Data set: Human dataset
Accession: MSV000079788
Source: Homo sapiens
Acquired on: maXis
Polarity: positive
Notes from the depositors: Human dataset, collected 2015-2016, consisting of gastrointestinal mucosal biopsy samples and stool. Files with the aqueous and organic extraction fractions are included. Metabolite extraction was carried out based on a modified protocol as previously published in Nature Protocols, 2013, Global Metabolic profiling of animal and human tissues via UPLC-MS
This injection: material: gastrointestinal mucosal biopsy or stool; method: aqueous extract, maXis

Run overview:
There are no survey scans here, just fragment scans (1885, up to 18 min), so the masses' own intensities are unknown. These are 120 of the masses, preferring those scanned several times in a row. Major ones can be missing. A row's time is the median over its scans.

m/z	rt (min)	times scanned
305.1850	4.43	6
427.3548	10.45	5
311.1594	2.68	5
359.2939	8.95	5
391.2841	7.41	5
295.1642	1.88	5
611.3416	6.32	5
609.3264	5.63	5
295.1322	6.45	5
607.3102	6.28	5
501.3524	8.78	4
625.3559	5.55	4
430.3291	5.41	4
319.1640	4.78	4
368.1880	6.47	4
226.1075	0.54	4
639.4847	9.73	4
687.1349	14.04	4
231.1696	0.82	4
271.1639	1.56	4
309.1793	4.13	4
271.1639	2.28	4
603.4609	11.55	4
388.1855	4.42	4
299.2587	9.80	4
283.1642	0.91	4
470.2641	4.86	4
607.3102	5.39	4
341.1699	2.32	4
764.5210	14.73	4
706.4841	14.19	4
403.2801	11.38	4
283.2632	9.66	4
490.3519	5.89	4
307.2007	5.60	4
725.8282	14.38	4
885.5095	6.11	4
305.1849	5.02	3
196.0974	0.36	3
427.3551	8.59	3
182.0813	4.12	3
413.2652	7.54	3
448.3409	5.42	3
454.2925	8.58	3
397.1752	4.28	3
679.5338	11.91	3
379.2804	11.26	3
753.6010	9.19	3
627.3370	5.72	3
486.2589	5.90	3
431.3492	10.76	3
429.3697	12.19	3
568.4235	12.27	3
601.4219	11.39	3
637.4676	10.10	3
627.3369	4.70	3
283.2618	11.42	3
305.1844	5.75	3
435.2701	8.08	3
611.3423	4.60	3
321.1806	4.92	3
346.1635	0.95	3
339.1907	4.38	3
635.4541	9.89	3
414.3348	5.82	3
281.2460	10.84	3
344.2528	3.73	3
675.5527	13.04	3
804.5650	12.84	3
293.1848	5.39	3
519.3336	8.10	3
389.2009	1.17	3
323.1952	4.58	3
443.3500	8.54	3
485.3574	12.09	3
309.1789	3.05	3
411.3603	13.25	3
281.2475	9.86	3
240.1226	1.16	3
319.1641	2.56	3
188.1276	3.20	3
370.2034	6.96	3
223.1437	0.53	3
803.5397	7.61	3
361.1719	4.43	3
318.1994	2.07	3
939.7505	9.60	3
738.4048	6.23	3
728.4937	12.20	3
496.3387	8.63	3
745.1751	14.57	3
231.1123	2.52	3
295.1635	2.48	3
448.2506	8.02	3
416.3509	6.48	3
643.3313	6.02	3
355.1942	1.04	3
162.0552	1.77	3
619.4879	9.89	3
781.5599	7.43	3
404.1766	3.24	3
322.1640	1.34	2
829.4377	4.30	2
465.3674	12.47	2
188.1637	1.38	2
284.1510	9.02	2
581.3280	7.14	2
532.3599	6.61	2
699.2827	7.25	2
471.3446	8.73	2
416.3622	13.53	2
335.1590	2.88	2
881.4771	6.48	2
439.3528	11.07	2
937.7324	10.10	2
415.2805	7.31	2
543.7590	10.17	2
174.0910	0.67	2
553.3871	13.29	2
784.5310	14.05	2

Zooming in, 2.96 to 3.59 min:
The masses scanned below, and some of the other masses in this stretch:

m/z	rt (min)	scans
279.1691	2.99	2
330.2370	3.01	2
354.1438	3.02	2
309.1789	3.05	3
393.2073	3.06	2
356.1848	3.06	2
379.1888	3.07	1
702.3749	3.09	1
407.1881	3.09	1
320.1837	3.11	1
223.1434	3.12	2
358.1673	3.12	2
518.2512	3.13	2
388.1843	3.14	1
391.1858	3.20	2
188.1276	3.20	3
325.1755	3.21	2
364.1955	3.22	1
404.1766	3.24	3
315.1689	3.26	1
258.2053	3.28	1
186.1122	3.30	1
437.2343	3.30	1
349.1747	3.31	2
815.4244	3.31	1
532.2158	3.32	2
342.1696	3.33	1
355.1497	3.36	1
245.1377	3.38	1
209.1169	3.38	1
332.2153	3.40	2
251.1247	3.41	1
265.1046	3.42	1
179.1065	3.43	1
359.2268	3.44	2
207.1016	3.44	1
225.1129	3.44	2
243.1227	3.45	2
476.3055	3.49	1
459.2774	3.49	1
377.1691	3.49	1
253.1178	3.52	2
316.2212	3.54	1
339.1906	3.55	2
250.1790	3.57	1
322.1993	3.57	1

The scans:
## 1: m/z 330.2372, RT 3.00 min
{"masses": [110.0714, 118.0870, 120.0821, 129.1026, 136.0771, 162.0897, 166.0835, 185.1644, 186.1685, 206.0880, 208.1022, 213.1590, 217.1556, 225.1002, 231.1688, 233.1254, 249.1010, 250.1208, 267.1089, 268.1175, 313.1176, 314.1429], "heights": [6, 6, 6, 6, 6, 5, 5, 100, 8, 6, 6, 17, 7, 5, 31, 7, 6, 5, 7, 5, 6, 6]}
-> Ion C16H32N3O4+, likely [M+H]+ of C16H31N3O4; structure open.
Possible structures for C16H31N3O4 [M+H]+ (probability): Val-Leu-Val, CC(C)CC(NC(=O)C(N)C(C)C)C(=O)NC(C(=O)O)C(C)C, p=20%; Leu-Val-Val, CC(C)CC(N)C(=O)NC(C(=O)NC(C(=O)O)C(C)C)C(C)C, p=17%; Ile-Val-Val, CCC(C)C(N)C(=O)NC(C(=O)NC(C(=O)O)C(C)C)C(C)C, p=8%; Val-Ile-Val, CCC(C)C(NC(=O)C(N)C(C)C)C(=O)NC(C(=O)O)C(C)C, p=8%; Val-Val-Ile, CCC(C)C(NC(=O)C(NC(=O)C(N)C(C)C)C(C)C)C(=O)O, p=4%; something else, p=43%
Annotated peaks: 217.1556: C10H21N2O3+; 213.1590: C11H21N2O2+; 185.1644: C10H21N2O+; 129.1026: C6H13N2O+; 118.0870: C5H12NO2+; 110.0714: C5H8N3+

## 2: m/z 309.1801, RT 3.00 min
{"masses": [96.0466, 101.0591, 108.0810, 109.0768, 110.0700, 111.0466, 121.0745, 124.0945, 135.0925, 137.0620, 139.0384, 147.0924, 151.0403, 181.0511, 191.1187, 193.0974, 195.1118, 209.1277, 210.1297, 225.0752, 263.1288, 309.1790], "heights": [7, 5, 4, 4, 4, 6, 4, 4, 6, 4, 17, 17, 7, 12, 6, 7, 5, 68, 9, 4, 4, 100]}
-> Ion C16H25N2O4+, likely [M+H]+ of C16H24N2O4; structure open.
Annotated peaks: 309.1790: C16H25N2O4+ precursor; 263.1288: C15H19O4+ loss of CH6N2; 209.1277: C11H17N2O2+; 195.1118: C10H15N2O2+; 193.0974: C10H13N2O2+; 191.1187: C11H15N2O+; 147.0924: C9H11N2+; 139.0384: C7H7O3+; 135.0925: C8H11N2+; 109.0768: C6H9N2+; 108.0810: C7H10N+; 101.0591: C5H9O2+

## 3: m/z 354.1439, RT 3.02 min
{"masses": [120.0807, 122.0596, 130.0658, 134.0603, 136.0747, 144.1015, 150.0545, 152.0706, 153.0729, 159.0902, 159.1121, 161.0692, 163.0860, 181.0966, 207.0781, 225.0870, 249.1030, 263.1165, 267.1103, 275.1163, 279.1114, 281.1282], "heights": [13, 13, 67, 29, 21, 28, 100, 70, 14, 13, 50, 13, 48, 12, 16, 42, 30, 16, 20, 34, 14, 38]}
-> Reads as metal adduct ion.

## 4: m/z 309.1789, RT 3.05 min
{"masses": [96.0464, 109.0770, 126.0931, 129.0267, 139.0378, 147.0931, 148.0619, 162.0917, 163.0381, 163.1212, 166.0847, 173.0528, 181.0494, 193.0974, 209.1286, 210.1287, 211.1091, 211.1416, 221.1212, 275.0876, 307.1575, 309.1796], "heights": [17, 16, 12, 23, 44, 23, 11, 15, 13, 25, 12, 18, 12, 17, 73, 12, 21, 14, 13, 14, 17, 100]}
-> Tentative composition C16H25N2O4+. A better scan would help confirm this.

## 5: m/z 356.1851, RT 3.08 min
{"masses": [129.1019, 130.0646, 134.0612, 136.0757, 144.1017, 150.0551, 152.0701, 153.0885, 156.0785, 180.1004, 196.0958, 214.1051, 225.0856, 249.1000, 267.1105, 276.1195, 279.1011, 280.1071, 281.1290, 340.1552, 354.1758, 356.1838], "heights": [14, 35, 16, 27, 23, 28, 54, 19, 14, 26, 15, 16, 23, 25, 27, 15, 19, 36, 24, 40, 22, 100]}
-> Tentative composition C21H26NO4+.

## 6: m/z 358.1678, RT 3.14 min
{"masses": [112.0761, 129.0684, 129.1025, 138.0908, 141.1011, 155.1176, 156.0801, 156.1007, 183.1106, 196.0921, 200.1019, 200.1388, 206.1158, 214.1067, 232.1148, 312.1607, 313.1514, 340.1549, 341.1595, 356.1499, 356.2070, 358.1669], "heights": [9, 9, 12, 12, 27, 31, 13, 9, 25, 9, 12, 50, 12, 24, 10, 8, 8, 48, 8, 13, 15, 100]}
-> Small ions: 156.0801 C11H10N+, 112.0761 C6H10NO+. Formula: undetermined. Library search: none.

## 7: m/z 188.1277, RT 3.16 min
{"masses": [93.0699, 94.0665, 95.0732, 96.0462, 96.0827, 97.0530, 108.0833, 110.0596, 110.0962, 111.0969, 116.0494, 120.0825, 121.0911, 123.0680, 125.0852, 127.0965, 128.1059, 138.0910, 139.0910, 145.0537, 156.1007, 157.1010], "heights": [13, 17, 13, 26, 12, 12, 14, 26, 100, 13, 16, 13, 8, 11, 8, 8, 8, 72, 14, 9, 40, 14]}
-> Ion C9H18NO3+, likely [M+H]+ of C9H17NO3; structure open. A better scan would help confirm this.
Annotated peaks: 138.0910: C8H12NO+; 123.0680: C7H9NO+•; 110.0962: C7H12N+ loss of C2H6O3; 110.0596: C6H8NO+; 93.0699: C7H9+

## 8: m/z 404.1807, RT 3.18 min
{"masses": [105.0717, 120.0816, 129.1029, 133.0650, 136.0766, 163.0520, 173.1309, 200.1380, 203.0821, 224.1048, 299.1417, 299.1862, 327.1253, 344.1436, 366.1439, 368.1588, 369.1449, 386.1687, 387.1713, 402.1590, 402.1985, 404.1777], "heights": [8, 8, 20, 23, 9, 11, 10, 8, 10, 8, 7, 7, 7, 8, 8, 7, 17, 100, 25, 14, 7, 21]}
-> Losses from the precursor: H2O + NH3 to 369.1449. Small ions: 136.0766 C8H10NO+, 129.1029 C6H13N2O+, 120.0816 C8H10N+. Formula: undetermined. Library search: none.

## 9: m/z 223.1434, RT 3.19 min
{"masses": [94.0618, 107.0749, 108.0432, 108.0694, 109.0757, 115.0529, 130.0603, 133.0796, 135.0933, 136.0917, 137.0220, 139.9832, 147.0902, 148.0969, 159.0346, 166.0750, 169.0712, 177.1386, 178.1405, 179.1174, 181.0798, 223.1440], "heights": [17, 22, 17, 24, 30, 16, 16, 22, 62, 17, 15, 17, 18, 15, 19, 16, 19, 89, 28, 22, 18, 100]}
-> Tentative composition C12H19N2O2+. A better scan would help confirm this. Some main peaks are unassigned, so the spectrum may be mixed.

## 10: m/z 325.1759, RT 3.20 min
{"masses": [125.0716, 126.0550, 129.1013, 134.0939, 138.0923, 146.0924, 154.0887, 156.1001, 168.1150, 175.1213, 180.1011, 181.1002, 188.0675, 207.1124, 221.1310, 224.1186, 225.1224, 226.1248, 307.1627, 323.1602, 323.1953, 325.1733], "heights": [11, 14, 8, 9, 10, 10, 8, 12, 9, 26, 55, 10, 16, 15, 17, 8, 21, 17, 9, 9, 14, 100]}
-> Small ions: 138.0923 C8H12NO+, 125.0716 C6H9N2O+. Candidate ion formulas, none certain: C16H25N2O5+, score 0.11. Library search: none.

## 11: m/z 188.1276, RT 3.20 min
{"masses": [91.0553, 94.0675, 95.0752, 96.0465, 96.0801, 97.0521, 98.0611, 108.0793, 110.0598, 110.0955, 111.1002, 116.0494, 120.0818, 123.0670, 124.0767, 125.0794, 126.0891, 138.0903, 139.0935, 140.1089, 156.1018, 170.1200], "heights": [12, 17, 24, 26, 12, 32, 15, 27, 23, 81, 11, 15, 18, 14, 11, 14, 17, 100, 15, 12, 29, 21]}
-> Ion formula C9H18NO3+; adduct and structure open. A better scan would help confirm this.

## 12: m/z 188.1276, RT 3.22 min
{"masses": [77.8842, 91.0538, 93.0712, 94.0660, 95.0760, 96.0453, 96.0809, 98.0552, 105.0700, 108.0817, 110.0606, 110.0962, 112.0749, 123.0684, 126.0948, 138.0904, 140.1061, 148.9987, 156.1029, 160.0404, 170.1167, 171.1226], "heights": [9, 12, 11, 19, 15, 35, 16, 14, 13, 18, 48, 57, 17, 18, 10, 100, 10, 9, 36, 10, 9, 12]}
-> Ion C9H18NO3+, likely [M+H]+ of C9H17NO3; structure open.
Annotated peaks: 170.1167: C9H16NO2+ loss of H2O; 156.1029: C8H14NO2+ loss of CH4O; 140.1061: C8H14NO+ loss of CH4O2; 138.0904: C8H12NO+; 123.0684: C7H9NO+•; 112.0749: C6H10NO+ loss of C3H8O2; 110.0962: C7H12N+ loss of C2H6O3; 110.0606: C6H8NO+; 108.0817: C7H10N+; 105.0700: C8H9+; 96.0809: C6H10N+ loss of C3H8O3; 96.0453: C5H6NO+; 94.0660: C6H8N+; 91.0538: C7H7+

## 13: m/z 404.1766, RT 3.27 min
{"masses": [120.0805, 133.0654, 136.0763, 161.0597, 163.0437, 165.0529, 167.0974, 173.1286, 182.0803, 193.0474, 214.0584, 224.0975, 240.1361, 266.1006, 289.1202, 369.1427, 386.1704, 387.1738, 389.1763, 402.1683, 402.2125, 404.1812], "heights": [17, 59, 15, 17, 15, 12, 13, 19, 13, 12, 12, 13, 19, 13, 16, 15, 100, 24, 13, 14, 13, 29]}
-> Losses from the precursor: H2O + NH3 to 369.1427. Small ions: 136.0763 C8H10NO+, 120.0805 C8H10N+. Formula: undetermined. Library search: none.

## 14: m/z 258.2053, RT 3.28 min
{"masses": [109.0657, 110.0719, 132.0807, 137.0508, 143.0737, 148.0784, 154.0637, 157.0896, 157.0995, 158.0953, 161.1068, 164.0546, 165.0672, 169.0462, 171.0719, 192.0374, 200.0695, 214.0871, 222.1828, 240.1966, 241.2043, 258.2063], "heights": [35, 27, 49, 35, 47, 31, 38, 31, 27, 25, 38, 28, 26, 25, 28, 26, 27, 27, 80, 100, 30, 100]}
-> Tentative composition C14H28NO3+. Some main peaks are unassigned, so the spectrum may be mixed.

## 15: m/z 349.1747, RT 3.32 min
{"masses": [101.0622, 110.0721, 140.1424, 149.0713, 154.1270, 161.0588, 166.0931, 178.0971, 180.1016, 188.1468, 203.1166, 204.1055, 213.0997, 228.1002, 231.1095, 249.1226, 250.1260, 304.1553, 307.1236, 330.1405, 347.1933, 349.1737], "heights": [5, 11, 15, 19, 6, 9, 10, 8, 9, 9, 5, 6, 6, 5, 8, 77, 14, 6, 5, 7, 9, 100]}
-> Tentative composition C18H25N2O5+.
Annotated peaks: 349.1737: C18H25N2O5+ precursor; 304.1553: C17H22NO4+ loss of CH3NO; 249.1226: C13H17N2O3+; 203.1166: C12H15N2O+; 180.1016: C10H14NO2+; 161.0588: C10H9O2+; 149.0713: C8H9N2O+; 140.1424: C9H18N+

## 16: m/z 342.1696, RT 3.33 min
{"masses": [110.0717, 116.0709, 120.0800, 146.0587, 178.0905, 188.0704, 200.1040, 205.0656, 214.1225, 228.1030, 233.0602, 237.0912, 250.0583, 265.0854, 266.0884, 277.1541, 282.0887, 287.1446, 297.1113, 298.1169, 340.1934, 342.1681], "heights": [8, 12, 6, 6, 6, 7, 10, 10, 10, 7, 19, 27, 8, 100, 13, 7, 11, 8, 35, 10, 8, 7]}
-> Ion formula C20H24NO4+; adduct and structure open. Likely class: Aporphines.
Annotated peaks: 342.1681: C20H24NO4+ precursor; 297.1113: C18H17O4+ loss of C2H7N; 282.0887: C17H14O4+•; 265.0854: C17H13O3+; 237.0912: C16H13O2+; 228.1030: C14H14NO2+; 214.1225: C14H16NO+; 188.0704: C11H10NO2+; 120.0800: C8H10N+; 116.0709: C5H10NO2+

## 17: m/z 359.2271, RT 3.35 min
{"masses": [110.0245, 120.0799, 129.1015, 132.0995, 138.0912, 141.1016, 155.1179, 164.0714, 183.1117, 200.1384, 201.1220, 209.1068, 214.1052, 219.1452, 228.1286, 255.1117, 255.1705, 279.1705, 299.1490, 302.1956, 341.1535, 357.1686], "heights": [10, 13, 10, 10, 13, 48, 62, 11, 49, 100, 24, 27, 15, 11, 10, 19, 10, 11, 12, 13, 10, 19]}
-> Tentative composition C16H31N4O5+.
Possible structures for C16H30N4O5 [M+H]+ (probability): Leu-Asn-Ile, CCC(C)C(NC(=O)C(CC(N)=O)NC(=O)C(N)CC(C)C)C(=O)O, p=8%; Asn-Leu-Leu, CC(C)CC(NC(=O)C(CC(C)C)NC(=O)C(N)CC(N)=O)C(=O)O, p=6%; Asn-Ile-Ile, CCC(C)C(NC(=O)C(NC(=O)C(N)CC(N)=O)C(C)CC)C(=O)O, p=5%; Leu-Asn-Leu, CC(C)CC(N)C(=O)NC(CC(N)=O)C(=O)NC(CC(C)C)C(=O)O, p=5%; Ile-Asn-Leu, CCC(C)C(N)C(=O)NC(CC(N)=O)C(=O)NC(CC(C)C)C(=O)O, p=4%; something else, p=72%
Annotated peaks: 302.1956: C15H28NO5+ loss of CH3N3; 299.1490: C13H21N3O5+•; 279.1705: C15H23N2O3+; 255.1705: C13H23N2O3+; 255.1117: C12H17NO5+•; 219.1452: C8H19N4O3+; 214.1052: C8H14N4O3+•; 200.1384: C9H18N3O2+; 183.1117: C9H15N2O2+; 164.0714: C9H10NO2+; 155.1179: C8H15N2O+; 141.1016: C7H13N2O+; 138.0912: C8H12NO+; 129.1015: C6H13N2O+; 120.0799: C8H10N+; 110.0245: C5H4NO2+

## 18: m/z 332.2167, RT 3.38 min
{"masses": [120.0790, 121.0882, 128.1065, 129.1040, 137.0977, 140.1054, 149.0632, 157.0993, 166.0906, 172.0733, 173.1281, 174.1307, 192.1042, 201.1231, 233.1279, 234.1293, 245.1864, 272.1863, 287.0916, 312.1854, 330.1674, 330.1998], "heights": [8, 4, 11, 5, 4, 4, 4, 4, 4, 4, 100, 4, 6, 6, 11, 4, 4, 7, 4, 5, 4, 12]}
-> Ion C15H30N3O5+, likely [M+H]+ of C15H29N3O5; structure open.
Possible structures for C15H29N3O5 [M+H]+ (probability): Ser-Leu-Leu, CC(C)CC(NC(=O)C(CC(C)C)NC(=O)C(N)CO)C(=O)O, p=15%; Ser-Ile-Ile, CCC(C)C(NC(=O)C(NC(=O)C(N)CO)C(C)CC)C(=O)O, p=14%; Thr-Val-Leu, CC(C)CC(NC(=O)C(NC(=O)C(N)C(C)O)C(C)C)C(=O)O, p=9%; Ser-Ile-Leu, CCC(C)C(NC(=O)C(N)CO)C(=O)NC(CC(C)C)C(=O)O, p=8%; Ser-Leu-Ile, CCC(C)C(NC(=O)C(CC(C)C)NC(=O)C(N)CO)C(=O)O, p=5%; something else, p=49%
Annotated peaks: 272.1863: C14H26NO4+ loss of CH4N2O; 233.1279: C13H17N2O2+; 201.1231: C9H17N2O3+; 173.1281: C8H17N2O2+; 128.1065: C7H14NO+

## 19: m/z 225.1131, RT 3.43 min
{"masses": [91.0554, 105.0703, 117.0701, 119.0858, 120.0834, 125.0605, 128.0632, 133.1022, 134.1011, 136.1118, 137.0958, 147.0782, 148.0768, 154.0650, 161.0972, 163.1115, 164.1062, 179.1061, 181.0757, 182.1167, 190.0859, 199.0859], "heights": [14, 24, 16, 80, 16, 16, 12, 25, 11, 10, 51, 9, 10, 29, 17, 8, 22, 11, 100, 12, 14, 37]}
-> Candidate ion formulas, none certain: C13H13N4+, score 0.60. Top candidate: [M+H]+ of C13H12N4. If C13H13N4+: peaks explained: 181.0757 C12H9N2+, 154.0650 C11H8N+, 119.0858 C9H11+, 117.0701 C9H9+, 105.0703 C8H9+. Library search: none.

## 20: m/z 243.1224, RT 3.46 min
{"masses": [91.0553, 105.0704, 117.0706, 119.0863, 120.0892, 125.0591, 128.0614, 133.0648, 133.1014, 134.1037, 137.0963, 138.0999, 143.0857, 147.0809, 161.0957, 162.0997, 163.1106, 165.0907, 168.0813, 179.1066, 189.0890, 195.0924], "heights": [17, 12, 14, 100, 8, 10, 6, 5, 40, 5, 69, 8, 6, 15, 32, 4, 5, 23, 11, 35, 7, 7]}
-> Ion C12H19O5+, likely [M+H]+ of C12H18O5; structure open.
Annotated peaks: 179.1066: C11H15O2+ loss of CH2O2 + H2O; 165.0907: C10H13O2+ loss of C2H6O3; 161.0957: C11H13O+; 147.0809: C10H11O+; 143.0857: C11H11+; 137.0963: C9H13O+; 133.1014: C10H13+; 133.0648: C9H9O+; 125.0591: C7H9O2+; 119.0863: C9H11+; 117.0706: C9H9+; 105.0704: C8H9+; 91.0553: C7H7+

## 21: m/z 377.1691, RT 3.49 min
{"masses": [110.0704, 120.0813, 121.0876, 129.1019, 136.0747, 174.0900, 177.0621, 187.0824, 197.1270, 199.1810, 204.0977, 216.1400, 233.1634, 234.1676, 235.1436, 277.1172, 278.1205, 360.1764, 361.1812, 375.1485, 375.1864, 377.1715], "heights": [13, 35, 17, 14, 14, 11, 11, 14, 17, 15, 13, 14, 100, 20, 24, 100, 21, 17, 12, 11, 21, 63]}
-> Losses from the precursor: C8H13NO5 to 174.0900. Small ions: 120.0813 C8H10N+. Formula: undetermined. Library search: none.

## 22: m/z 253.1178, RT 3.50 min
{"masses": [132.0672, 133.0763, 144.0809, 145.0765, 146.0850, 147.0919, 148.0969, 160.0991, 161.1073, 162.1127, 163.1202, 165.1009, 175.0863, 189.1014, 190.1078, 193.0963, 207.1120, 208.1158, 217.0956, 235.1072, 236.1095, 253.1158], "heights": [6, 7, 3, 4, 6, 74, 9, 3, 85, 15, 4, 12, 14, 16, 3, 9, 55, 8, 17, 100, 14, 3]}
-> Ion C12H17N2O4+, likely [M+H]+ of C12H16N2O4; structure open. Likely class: Diazines.
Possible structures for C12H16N2O4 [M+H]+ (probability): 3-ethyl-2,5-pyrazinedipropanoic acid, CCc1nc(CCC(=O)O)cnc1CCC(=O)O, p=43%; Cc1nc(CCC(=O)O)c(C)nc1CCC(=O)O, p=11%; O=C(O)CCCc1cnc(CCCC(=O)O)cn1 (in silico), p=3%; something else, p=43%
Annotated peaks: 253.1158: C12H17N2O4+ precursor; 235.1072: C12H15N2O3+ loss of H2O; 207.1120: C11H15N2O2+ loss of CH2O2; 193.0963: C10H13N2O2+ loss of C2H4O2; 189.1014: C11H13N2O+ loss of CH2O2 + H2O; 175.0863: C10H11N2O+ loss of C2H6O3; 161.1073: C10H13N2+ loss of C2H4O4; 147.0919: C9H11N2+; 145.0765: C9H9N2+; 133.0763: C8H9N2+

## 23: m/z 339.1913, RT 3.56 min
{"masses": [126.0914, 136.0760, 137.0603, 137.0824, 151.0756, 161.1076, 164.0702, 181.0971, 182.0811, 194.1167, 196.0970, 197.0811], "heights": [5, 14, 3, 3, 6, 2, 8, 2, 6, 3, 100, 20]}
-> Small ions: 136.0760 C8H10NO+. Candidate ion formulas, none certain: C17H27N2O5+, score 0.13. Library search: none.

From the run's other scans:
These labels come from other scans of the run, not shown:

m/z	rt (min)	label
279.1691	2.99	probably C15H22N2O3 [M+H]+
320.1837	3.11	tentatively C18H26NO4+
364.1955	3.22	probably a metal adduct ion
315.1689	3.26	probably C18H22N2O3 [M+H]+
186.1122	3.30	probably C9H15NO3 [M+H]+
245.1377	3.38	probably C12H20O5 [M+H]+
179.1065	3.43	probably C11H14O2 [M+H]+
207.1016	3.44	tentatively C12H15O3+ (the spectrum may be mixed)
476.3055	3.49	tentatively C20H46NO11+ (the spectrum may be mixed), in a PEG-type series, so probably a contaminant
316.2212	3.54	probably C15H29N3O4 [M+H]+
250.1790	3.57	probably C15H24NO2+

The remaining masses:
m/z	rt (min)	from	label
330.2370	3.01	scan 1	probably C16H31N3O4 [M+H]+
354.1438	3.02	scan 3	probably a metal adduct ion
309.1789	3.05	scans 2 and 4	probably C16H24N2O4 [M+H]+
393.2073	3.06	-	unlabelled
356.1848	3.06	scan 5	tentatively C21H26NO4+
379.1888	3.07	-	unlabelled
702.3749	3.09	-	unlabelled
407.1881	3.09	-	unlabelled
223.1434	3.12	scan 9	tentatively C12H19N2O2+ (the spectrum may be mixed)
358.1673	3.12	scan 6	unlabelled
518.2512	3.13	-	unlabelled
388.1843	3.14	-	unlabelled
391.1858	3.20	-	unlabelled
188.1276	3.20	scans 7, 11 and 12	probably C9H17NO3 [M+H]+
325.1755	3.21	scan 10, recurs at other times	unlabelled (perhaps background, or a peak's tail)
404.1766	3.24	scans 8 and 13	unlabelled
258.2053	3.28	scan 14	tentatively C14H28NO3+ (the spectrum may be mixed)
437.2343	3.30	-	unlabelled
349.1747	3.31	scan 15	tentatively C18H25N2O5+
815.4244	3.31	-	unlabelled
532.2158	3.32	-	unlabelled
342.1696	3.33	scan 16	C20H24NO4+
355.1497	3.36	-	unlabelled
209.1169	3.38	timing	probably [M+H-2H2O]+ of the molecule that gives 245.1377 (C12H20O5)
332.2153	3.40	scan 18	probably C15H29N3O5 [M+H]+
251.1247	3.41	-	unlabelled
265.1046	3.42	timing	probably [M+Na]+ of the molecule that gives 243.1227 (C12H18O5)
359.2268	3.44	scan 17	tentatively C16H31N4O5+
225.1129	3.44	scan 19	unlabelled
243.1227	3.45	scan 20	probably C12H18O5 [M+H]+
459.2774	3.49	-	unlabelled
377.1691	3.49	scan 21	unlabelled
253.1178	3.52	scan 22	probably C12H16N2O4 [M+H]+
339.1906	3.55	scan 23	unlabelled
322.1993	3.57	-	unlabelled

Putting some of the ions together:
- At 3.38 min, 2 masses probably come from one molecule, C12H20O5: 245.1377 [M+H]+ and 209.1169 [M+H-2H2O]+.
- At 3.45 min, 2 masses probably come from one molecule, C12H18O5: 243.1227 [M+H]+ and 265.1046 [M+Na]+.